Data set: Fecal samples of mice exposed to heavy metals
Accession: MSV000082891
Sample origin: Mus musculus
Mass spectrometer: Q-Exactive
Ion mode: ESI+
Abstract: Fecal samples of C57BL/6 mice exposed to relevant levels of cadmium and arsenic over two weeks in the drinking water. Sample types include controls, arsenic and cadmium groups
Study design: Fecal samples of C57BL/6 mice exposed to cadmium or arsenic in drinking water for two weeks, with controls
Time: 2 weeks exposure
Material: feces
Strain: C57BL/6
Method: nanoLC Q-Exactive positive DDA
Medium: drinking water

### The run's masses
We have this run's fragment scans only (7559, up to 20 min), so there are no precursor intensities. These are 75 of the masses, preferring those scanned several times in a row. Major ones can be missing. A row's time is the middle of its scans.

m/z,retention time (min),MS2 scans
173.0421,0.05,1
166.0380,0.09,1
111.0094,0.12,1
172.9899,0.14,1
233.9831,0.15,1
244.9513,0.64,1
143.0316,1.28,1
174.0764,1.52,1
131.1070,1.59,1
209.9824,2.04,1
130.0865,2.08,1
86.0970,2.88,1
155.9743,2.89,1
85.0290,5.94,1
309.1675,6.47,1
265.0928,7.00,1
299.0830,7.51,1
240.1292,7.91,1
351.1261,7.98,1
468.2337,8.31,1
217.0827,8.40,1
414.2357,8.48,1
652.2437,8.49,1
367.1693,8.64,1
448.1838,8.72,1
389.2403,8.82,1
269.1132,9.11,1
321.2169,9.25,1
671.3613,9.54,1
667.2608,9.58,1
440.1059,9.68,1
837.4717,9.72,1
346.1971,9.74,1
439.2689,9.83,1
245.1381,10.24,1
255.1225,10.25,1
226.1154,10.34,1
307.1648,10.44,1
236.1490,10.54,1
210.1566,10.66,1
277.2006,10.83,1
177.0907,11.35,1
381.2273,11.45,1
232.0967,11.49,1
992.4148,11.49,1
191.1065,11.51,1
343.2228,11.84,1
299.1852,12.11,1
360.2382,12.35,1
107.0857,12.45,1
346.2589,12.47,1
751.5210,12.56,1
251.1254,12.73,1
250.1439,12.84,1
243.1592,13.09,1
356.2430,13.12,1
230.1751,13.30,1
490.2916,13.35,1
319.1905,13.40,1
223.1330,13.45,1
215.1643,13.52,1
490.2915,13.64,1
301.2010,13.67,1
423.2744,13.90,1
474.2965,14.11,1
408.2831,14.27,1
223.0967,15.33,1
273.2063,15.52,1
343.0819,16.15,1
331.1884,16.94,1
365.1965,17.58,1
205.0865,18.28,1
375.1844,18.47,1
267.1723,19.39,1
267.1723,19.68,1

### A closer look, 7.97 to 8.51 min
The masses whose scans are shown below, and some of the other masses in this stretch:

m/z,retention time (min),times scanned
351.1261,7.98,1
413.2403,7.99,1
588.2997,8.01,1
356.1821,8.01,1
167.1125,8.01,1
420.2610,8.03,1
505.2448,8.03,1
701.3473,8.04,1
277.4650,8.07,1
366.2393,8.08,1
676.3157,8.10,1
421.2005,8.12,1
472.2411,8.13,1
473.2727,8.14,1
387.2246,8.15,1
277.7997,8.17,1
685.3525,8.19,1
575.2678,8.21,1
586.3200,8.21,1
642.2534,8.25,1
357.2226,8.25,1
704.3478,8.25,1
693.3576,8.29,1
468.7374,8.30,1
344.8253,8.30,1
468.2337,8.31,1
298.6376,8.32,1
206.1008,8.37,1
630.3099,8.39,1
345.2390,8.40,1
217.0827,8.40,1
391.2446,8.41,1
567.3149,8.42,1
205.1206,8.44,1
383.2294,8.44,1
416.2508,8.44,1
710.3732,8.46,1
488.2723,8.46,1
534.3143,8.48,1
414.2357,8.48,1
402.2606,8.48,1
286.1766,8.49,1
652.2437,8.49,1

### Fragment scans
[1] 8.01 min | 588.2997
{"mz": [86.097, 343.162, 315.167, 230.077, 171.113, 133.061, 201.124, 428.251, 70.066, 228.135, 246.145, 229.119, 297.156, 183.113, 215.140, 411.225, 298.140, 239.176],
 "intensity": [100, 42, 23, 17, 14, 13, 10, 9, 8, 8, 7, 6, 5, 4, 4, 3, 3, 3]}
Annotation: Likely formula C24H41N7O10 ([M+H]+, ion C24H42N7O10+).
Assigned peaks: m/z 70.066 C4H8N+; m/z 86.097 C5H12N+; m/z 133.061 C4H9N2O3+; m/z 171.113 C8H15N2O2+; m/z 183.113 C9H15N2O2+; m/z 201.124 C9H17N2O3+; m/z 228.135 C10H18N3O3+; m/z 229.119 C10H17N2O4+; m/z 230.077 C8H12N3O5+; m/z 246.145 C10H20N3O4+

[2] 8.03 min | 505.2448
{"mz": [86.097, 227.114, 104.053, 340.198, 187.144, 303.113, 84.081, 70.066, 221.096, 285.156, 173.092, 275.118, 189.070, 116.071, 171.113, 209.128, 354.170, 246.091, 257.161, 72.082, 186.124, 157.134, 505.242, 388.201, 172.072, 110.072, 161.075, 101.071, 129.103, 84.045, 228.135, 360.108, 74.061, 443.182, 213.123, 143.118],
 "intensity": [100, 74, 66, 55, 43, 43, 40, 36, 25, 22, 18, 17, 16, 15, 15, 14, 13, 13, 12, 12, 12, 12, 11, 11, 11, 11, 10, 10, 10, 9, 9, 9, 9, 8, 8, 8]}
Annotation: Likely formula C20H36N6O7S ([M+H]+, ion C20H37N6O7S+). Class: Polypeptides.
Assigned peaks: m/z 70.066 C4H8N+; m/z 72.082 C4H10N+; m/z 74.061 C3H8NO+; m/z 84.045 C4H6NO+; m/z 84.081 C5H10N+; m/z 86.097 C5H12N+; m/z 101.071 C4H9N2O+; m/z 104.053 C4H10NS+; m/z 110.072 C5H8N3+; m/z 116.071 C5H10NO2+; m/z 129.103 C6H13N2O+; m/z 143.118 C7H15N2O+; m/z 157.134 C8H17N2O+; m/z 161.075 C6H13N2OS+; m/z 171.113 C8H15N2O2+; m/z 172.072 C6H10N3O3+; m/z 173.092 C7H13N2O3+; m/z 186.124 C8H16N3O2+; m/z 187.144 C9H19N2O2+; m/z 209.128 C9H15N5O+•; m/z 213.123 C10H17N2O3+; m/z 228.135 C10H18N3O3+; m/z 246.091 C9H16N3O3S+; m/z 257.161 C11H21N4O3+; m/z 285.156 C12H21N4O4+; m/z 303.113 C11H19N4O4S+; m/z 340.198 C15H26N5O4+ loss of C5H11NO3S; m/z 354.170 C13H28N3O6S+ loss of C7H9N3O; m/z 505.242 C20H37N6O7S+ (precursor)

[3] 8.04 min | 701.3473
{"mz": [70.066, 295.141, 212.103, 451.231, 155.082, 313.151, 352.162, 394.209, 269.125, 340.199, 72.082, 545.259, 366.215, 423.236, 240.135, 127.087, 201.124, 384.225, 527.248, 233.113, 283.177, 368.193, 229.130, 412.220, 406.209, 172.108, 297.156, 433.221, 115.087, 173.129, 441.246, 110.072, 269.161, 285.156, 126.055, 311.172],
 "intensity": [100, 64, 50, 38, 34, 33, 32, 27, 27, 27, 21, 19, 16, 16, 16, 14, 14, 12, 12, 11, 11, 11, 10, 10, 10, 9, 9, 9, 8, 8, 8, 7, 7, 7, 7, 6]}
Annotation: By mass alone: 172.108 C7H14N3O2+, 115.087 C5H11N2O+, 72.082 C4H10N+, 70.066 C4H8N+. Formula: undetermined. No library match.

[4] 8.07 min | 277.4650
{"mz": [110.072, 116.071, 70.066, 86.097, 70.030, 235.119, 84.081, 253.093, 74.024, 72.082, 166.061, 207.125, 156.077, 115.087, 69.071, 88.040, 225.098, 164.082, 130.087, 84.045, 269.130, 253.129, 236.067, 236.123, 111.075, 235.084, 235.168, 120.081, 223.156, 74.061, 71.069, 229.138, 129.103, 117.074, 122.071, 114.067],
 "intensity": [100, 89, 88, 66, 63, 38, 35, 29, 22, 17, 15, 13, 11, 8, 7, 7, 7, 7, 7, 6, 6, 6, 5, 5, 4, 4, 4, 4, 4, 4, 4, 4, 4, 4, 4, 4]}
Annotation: By mass alone: 74.024 C2H4NO2+, 72.082 C4H10N+, 70.066 C4H8N+, 70.030 C3H4NO+, 69.071 C5H9+. Formula: undetermined. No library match.

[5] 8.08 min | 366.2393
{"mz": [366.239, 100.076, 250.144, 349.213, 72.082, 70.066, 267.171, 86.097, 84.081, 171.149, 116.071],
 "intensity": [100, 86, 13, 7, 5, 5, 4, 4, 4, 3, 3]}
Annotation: Likely formula C19H31N3O4 ([M+H]+, ion C19H32N3O4+). Class: Phenols.
Assigned peaks: m/z 70.066 C4H8N+; m/z 72.082 C4H10N+; m/z 84.081 C5H10N+; m/z 86.097 C5H12N+; m/z 100.076 C5H10NO+; m/z 250.144 C14H20NO3+ loss of C5H12N2O; m/z 267.171 C14H23N2O3+ loss of C5H9NO; m/z 349.213 C19H29N2O4+ loss of NH3; m/z 366.239 C19H32N3O4+ (precursor)
Ranked candidates for C19H31N3O4 [M+H]+: COc1cc(CCC(=O)NCCCCNCCCNC(C)=O)ccc1O (in silico), p=19%; none of these, p=81%

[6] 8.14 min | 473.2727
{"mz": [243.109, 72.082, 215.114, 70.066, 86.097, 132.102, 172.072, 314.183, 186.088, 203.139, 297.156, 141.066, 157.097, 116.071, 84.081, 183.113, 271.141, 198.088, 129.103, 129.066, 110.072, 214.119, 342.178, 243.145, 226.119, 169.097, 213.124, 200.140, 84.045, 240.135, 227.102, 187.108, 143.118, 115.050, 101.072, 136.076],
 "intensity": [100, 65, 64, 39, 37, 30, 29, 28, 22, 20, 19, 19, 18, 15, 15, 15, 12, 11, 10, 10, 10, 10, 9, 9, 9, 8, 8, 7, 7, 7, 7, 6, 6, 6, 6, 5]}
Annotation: Likely formula C20H36N6O7 ([M+H]+, ion C20H37N6O7+).
Assigned peaks: m/z 70.066 C4H8N+; m/z 72.082 C4H10N+; m/z 84.045 C4H6NO+; m/z 84.081 C5H10N+; m/z 86.097 C5H12N+; m/z 101.072 C4H9N2O+; m/z 110.072 C5H8N3+; m/z 115.050 C4H7N2O2+; m/z 116.071 C5H10NO2+; m/z 129.066 C5H9N2O2+; m/z 129.103 C6H13N2O+; m/z 132.102 C6H14NO2+; m/z 136.076 C8H10NO+; m/z 141.066 C6H9N2O2+; m/z 143.118 C7H15N2O+; m/z 157.097 C7H13N2O2+; m/z 169.097 C8H13N2O2+; m/z 172.072 C6H10N3O3+; m/z 183.113 C9H15N2O2+; m/z 186.088 C7H12N3O3+; m/z 187.108 C8H15N2O3+; m/z 198.088 C8H12N3O3+; m/z 200.140 C9H18N3O2+; m/z 203.139 C9H19N2O3+; m/z 213.124 C10H17N2O3+; m/z 214.119 C9H16N3O3+; m/z 215.114 C8H15N4O3+; m/z 226.119 C10H16N3O3+; m/z 240.135 C11H18N3O3+; m/z 243.109 C9H15N4O4+; m/z 243.145 C10H19N4O3+; m/z 271.141 C11H19N4O4+; m/z 297.156 C13H21N4O4+ loss of C7H16N2O3; m/z 314.183 C13H24N5O4+ loss of C7H13NO3; m/z 342.178 C14H24N5O5+ loss of C6H13NO2

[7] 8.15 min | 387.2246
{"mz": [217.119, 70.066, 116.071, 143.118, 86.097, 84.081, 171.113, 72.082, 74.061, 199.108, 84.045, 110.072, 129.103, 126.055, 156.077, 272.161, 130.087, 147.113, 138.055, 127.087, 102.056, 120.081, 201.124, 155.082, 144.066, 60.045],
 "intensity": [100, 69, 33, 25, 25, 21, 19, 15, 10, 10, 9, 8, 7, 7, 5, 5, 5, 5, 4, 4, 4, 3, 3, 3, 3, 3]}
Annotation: Likely formula C17H30N4O6 ([M+H]+, ion C17H31N4O6+). Class: Polypeptides.
Assigned peaks: m/z 70.066 C4H8N+; m/z 72.082 C4H10N+; m/z 74.061 C3H8NO+; m/z 84.045 C4H6NO+; m/z 84.081 C5H10N+; m/z 86.097 C5H12N+; m/z 110.072 C5H8N3+; m/z 116.071 C5H10NO2+; m/z 126.055 C6H8NO2+; m/z 129.103 C6H13N2O+; m/z 130.087 C6H12NO2+; m/z 143.118 C7H15N2O+; m/z 147.113 C6H15N2O2+; m/z 156.077 C6H10N3O2+; m/z 171.113 C8H15N2O2+; m/z 199.108 C9H15N2O3+ loss of C8H16N2O3; m/z 217.119 C9H17N2O4+ loss of C8H14N2O2; m/z 272.161 C12H22N3O4+ loss of C5H9NO2
Ranked candidates for C17H30N4O6 [M+H]+: CCC(C)C(NC(=O)CN)C(=O)N1CCCC1C(=O)NC(C(=O)O)C(C)O (in silico), p=7%; CC(C)CC(NC(=O)CN)C(=O)N1CCCC1C(=O)NC(C(=O)O)C(C)O (in silico), p=3%; none of these, p=90%

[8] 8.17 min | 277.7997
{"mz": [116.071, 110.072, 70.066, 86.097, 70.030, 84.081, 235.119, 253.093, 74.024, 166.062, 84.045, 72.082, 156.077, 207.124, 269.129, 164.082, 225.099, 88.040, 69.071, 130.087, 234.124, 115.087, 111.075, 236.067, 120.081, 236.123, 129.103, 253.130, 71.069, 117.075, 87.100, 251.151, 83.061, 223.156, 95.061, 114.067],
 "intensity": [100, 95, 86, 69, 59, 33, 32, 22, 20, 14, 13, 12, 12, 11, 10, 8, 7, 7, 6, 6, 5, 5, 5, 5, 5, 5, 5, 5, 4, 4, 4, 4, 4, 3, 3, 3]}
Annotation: By mass alone: 74.024 C2H4NO2+, 72.082 C4H10N+, 70.066 C4H8N+, 70.030 C3H4NO+, 69.071 C5H9+. Formula: undetermined. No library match.

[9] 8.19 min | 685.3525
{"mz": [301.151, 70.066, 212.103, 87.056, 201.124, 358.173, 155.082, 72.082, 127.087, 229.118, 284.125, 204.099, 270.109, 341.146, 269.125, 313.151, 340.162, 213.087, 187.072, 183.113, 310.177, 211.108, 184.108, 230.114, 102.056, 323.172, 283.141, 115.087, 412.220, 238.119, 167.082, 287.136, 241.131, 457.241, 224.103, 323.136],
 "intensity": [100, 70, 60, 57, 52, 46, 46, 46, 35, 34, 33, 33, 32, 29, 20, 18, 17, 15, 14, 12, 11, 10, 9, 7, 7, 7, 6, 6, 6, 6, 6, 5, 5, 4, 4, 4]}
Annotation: Likely formula C29H48N8O11 ([M+H]+, ion C29H49N8O11+). Class: Carboxylic acids and derivatives.
Assigned peaks: m/z 70.066 C4H8N+; m/z 72.082 C4H10N+; m/z 87.056 C3H7N2O+; m/z 102.056 C4H8NO2+; m/z 115.087 C5H11N2O+; m/z 127.087 C6H11N2O+; m/z 155.082 C7H11N2O2+; m/z 167.082 C8H11N2O2+; m/z 183.113 C9H15N2O2+; m/z 184.108 C8H14N3O2+; m/z 187.072 C7H11N2O4+; m/z 201.124 C9H17N2O3+; m/z 204.099 C7H14N3O4+; m/z 211.108 C10H15N2O3+; m/z 212.103 C9H14N3O3+; m/z 213.087 C9H13N2O4+; m/z 224.103 C10H14N3O3+; m/z 229.118 C10H17N2O4+; m/z 230.114 C9H16N3O4+; m/z 238.119 C11H16N3O3+; m/z 241.131 C10H17N4O3+; m/z 270.109 C11H16N3O5+; m/z 310.177 C15H24N3O4+

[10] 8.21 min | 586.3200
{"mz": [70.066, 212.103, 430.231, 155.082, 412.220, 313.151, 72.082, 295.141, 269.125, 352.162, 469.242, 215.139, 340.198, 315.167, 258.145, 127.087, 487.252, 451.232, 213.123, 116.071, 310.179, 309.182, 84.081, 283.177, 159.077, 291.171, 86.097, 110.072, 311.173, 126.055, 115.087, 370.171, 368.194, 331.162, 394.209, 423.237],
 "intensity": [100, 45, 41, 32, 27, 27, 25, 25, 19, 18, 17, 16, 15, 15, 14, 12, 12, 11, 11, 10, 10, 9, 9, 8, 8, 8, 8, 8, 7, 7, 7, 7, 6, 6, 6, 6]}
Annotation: Likely formula C25H43N7O9 ([M+H]+, ion C25H44N7O9+). Class: Polypeptides.
Assigned peaks: m/z 70.066 C4H8N+; m/z 72.082 C4H10N+; m/z 84.081 C5H10N+; m/z 86.097 C5H12N+; m/z 110.072 C5H8N3+; m/z 115.087 C5H11N2O+; m/z 116.071 C5H10NO2+; m/z 126.055 C6H8NO2+; m/z 127.087 C6H11N2O+; m/z 155.082 C7H11N2O2+; m/z 159.077 C6H11N2O3+; m/z 212.103 C9H14N3O3+; m/z 213.123 C10H17N2O3+; m/z 215.139 C10H19N2O3+; m/z 258.145 C11H20N3O4+; m/z 291.171 C16H23N2O3+; m/z 331.162 C13H23N4O6+; m/z 412.220 C18H30N5O6+ loss of C7H14N2O3; m/z 430.231 C18H32N5O7+ loss of C7H12N2O2; m/z 451.232 C20H31N6O6+ loss of C5H13NO3; m/z 469.242 C20H33N6O7+ loss of C5H11NO2; m/z 487.252 C20H35N6O8+ loss of C5H9NO

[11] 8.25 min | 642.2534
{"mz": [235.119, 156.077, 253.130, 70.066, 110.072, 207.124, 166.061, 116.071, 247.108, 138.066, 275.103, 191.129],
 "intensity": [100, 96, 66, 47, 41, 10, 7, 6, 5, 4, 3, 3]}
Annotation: Ion formula C29H36N7O10+; adduct and structure open. Class: Polypeptides.
Assigned peaks: m/z 70.066 C4H8N+; m/z 110.072 C5H8N3+; m/z 116.071 C5H10NO2+; m/z 156.077 C6H10N3O2+; m/z 166.061 C7H8N3O2+; m/z 247.108 C13H15N2O3+

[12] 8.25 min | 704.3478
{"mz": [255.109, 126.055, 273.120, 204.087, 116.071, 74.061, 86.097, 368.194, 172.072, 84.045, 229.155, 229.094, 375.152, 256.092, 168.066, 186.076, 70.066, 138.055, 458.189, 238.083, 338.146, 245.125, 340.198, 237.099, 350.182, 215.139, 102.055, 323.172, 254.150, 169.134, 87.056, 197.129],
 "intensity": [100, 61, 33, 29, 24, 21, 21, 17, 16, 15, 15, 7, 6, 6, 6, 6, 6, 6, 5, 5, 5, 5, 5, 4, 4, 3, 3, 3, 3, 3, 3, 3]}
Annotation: Likely formula C29H49N7O13 ([M+H]+, ion C29H50N7O13+). Class: Polypeptides.
Assigned peaks: m/z 70.066 C4H8N+; m/z 74.061 C3H8NO+; m/z 84.045 C4H6NO+; m/z 86.097 C5H12N+; m/z 116.071 C5H10NO2+; m/z 126.055 C6H8NO2+; m/z 138.055 C7H8NO2+; m/z 168.066 C8H10NO3+; m/z 172.072 C6H10N3O3+; m/z 186.076 C8H12NO4+; m/z 204.087 C8H14NO5+; m/z 229.155 C11H21N2O3+; m/z 238.083 C10H12N3O4+; m/z 245.125 C9H17N4O4+

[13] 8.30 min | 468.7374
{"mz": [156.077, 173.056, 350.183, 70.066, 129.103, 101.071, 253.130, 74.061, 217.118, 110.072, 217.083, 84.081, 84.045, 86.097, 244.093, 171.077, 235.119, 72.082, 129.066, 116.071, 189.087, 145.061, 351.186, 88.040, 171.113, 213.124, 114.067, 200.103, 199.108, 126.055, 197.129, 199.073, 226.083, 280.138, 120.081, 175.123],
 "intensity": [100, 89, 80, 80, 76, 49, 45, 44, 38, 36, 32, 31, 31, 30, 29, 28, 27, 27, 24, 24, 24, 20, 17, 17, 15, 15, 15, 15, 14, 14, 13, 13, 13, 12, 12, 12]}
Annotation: By mass alone: 173.056 C6H9N2O4+, 171.077 C7H11N2O3+, 156.077 C6H10N3O2+, 145.061 C5H9N2O3+, 129.066 C5H9N2O2+, 120.081 C8H10N+, 116.071 C5H10NO2+, 101.071 C4H9N2O+, 88.040 C3H6NO2+, 86.097 C5H12N+, 84.081 C5H10N+, 84.045 C4H6NO+, 74.061 C3H8NO+, 72.082 C4H10N+, 70.066 C4H8N+. Formula: undetermined. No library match.

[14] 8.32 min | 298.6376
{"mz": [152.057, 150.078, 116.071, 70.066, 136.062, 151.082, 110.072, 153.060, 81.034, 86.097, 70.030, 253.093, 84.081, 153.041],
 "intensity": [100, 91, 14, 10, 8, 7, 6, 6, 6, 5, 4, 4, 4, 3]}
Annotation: By mass alone: 86.097 C5H12N+, 81.034 C5H5O+, 70.066 C4H8N+. Formula: undetermined. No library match.

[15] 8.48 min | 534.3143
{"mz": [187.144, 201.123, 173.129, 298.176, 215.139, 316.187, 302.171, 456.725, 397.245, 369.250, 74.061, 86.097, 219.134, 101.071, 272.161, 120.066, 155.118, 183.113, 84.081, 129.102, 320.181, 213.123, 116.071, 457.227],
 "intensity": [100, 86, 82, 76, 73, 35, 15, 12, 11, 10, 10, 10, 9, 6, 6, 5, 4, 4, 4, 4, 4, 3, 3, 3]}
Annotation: Likely formula C23H43N5O9 ([M+H]+, ion C23H44N5O9+).
Assigned peaks: m/z 74.061 C3H8NO+; m/z 84.081 C5H10N+; m/z 86.097 C5H12N+; m/z 101.071 C4H9N2O+; m/z 120.066 C4H10NO3+; m/z 155.118 C8H15N2O+; m/z 173.129 C8H17N2O2+; m/z 183.113 C9H15N2O2+; m/z 187.144 C9H19N2O2+; m/z 201.123 C9H17N2O3+; m/z 215.139 C10H19N2O3+; m/z 219.134 C9H19N2O4+; m/z 272.161 C12H22N3O4+; m/z 298.176 C14H24N3O4+; m/z 302.171 C13H24N3O5+; m/z 316.187 C14H26N3O5+

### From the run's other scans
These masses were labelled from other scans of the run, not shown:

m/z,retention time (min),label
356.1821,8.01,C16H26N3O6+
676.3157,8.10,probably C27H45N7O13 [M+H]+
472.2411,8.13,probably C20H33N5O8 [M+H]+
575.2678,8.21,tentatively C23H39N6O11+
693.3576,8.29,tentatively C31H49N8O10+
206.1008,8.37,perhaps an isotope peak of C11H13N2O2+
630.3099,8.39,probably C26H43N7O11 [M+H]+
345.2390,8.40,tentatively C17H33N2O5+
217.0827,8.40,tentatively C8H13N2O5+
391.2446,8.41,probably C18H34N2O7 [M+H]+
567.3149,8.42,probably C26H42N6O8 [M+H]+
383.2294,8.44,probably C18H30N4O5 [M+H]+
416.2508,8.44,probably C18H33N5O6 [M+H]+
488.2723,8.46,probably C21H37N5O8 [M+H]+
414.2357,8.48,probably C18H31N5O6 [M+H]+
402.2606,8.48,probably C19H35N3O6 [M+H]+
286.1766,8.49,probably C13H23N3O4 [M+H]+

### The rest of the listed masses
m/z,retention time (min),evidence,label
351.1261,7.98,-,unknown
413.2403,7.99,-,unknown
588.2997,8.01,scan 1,probably C24H41N7O10 [M+H]+
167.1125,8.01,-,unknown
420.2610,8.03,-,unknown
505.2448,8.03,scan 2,probably C20H36N6O7S [M+H]+
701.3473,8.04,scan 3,unknown
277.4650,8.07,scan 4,unknown
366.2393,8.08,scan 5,probably C19H31N3O4 [M+H]+
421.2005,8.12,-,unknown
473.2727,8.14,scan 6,probably C20H36N6O7 [M+H]+
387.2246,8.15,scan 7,probably C17H30N4O6 [M+H]+
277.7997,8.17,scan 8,unknown
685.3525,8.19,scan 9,probably C29H48N8O11 [M+H]+
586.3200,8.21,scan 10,probably C25H43N7O9 [M+H]+
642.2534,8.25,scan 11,C29H36N7O10+
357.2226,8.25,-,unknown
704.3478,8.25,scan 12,probably C29H49N7O13 [M+H]+
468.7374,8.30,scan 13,unknown
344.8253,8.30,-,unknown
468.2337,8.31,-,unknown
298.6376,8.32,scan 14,unknown
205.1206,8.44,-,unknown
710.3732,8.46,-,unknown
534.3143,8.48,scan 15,probably C23H43N5O9 [M+H]+
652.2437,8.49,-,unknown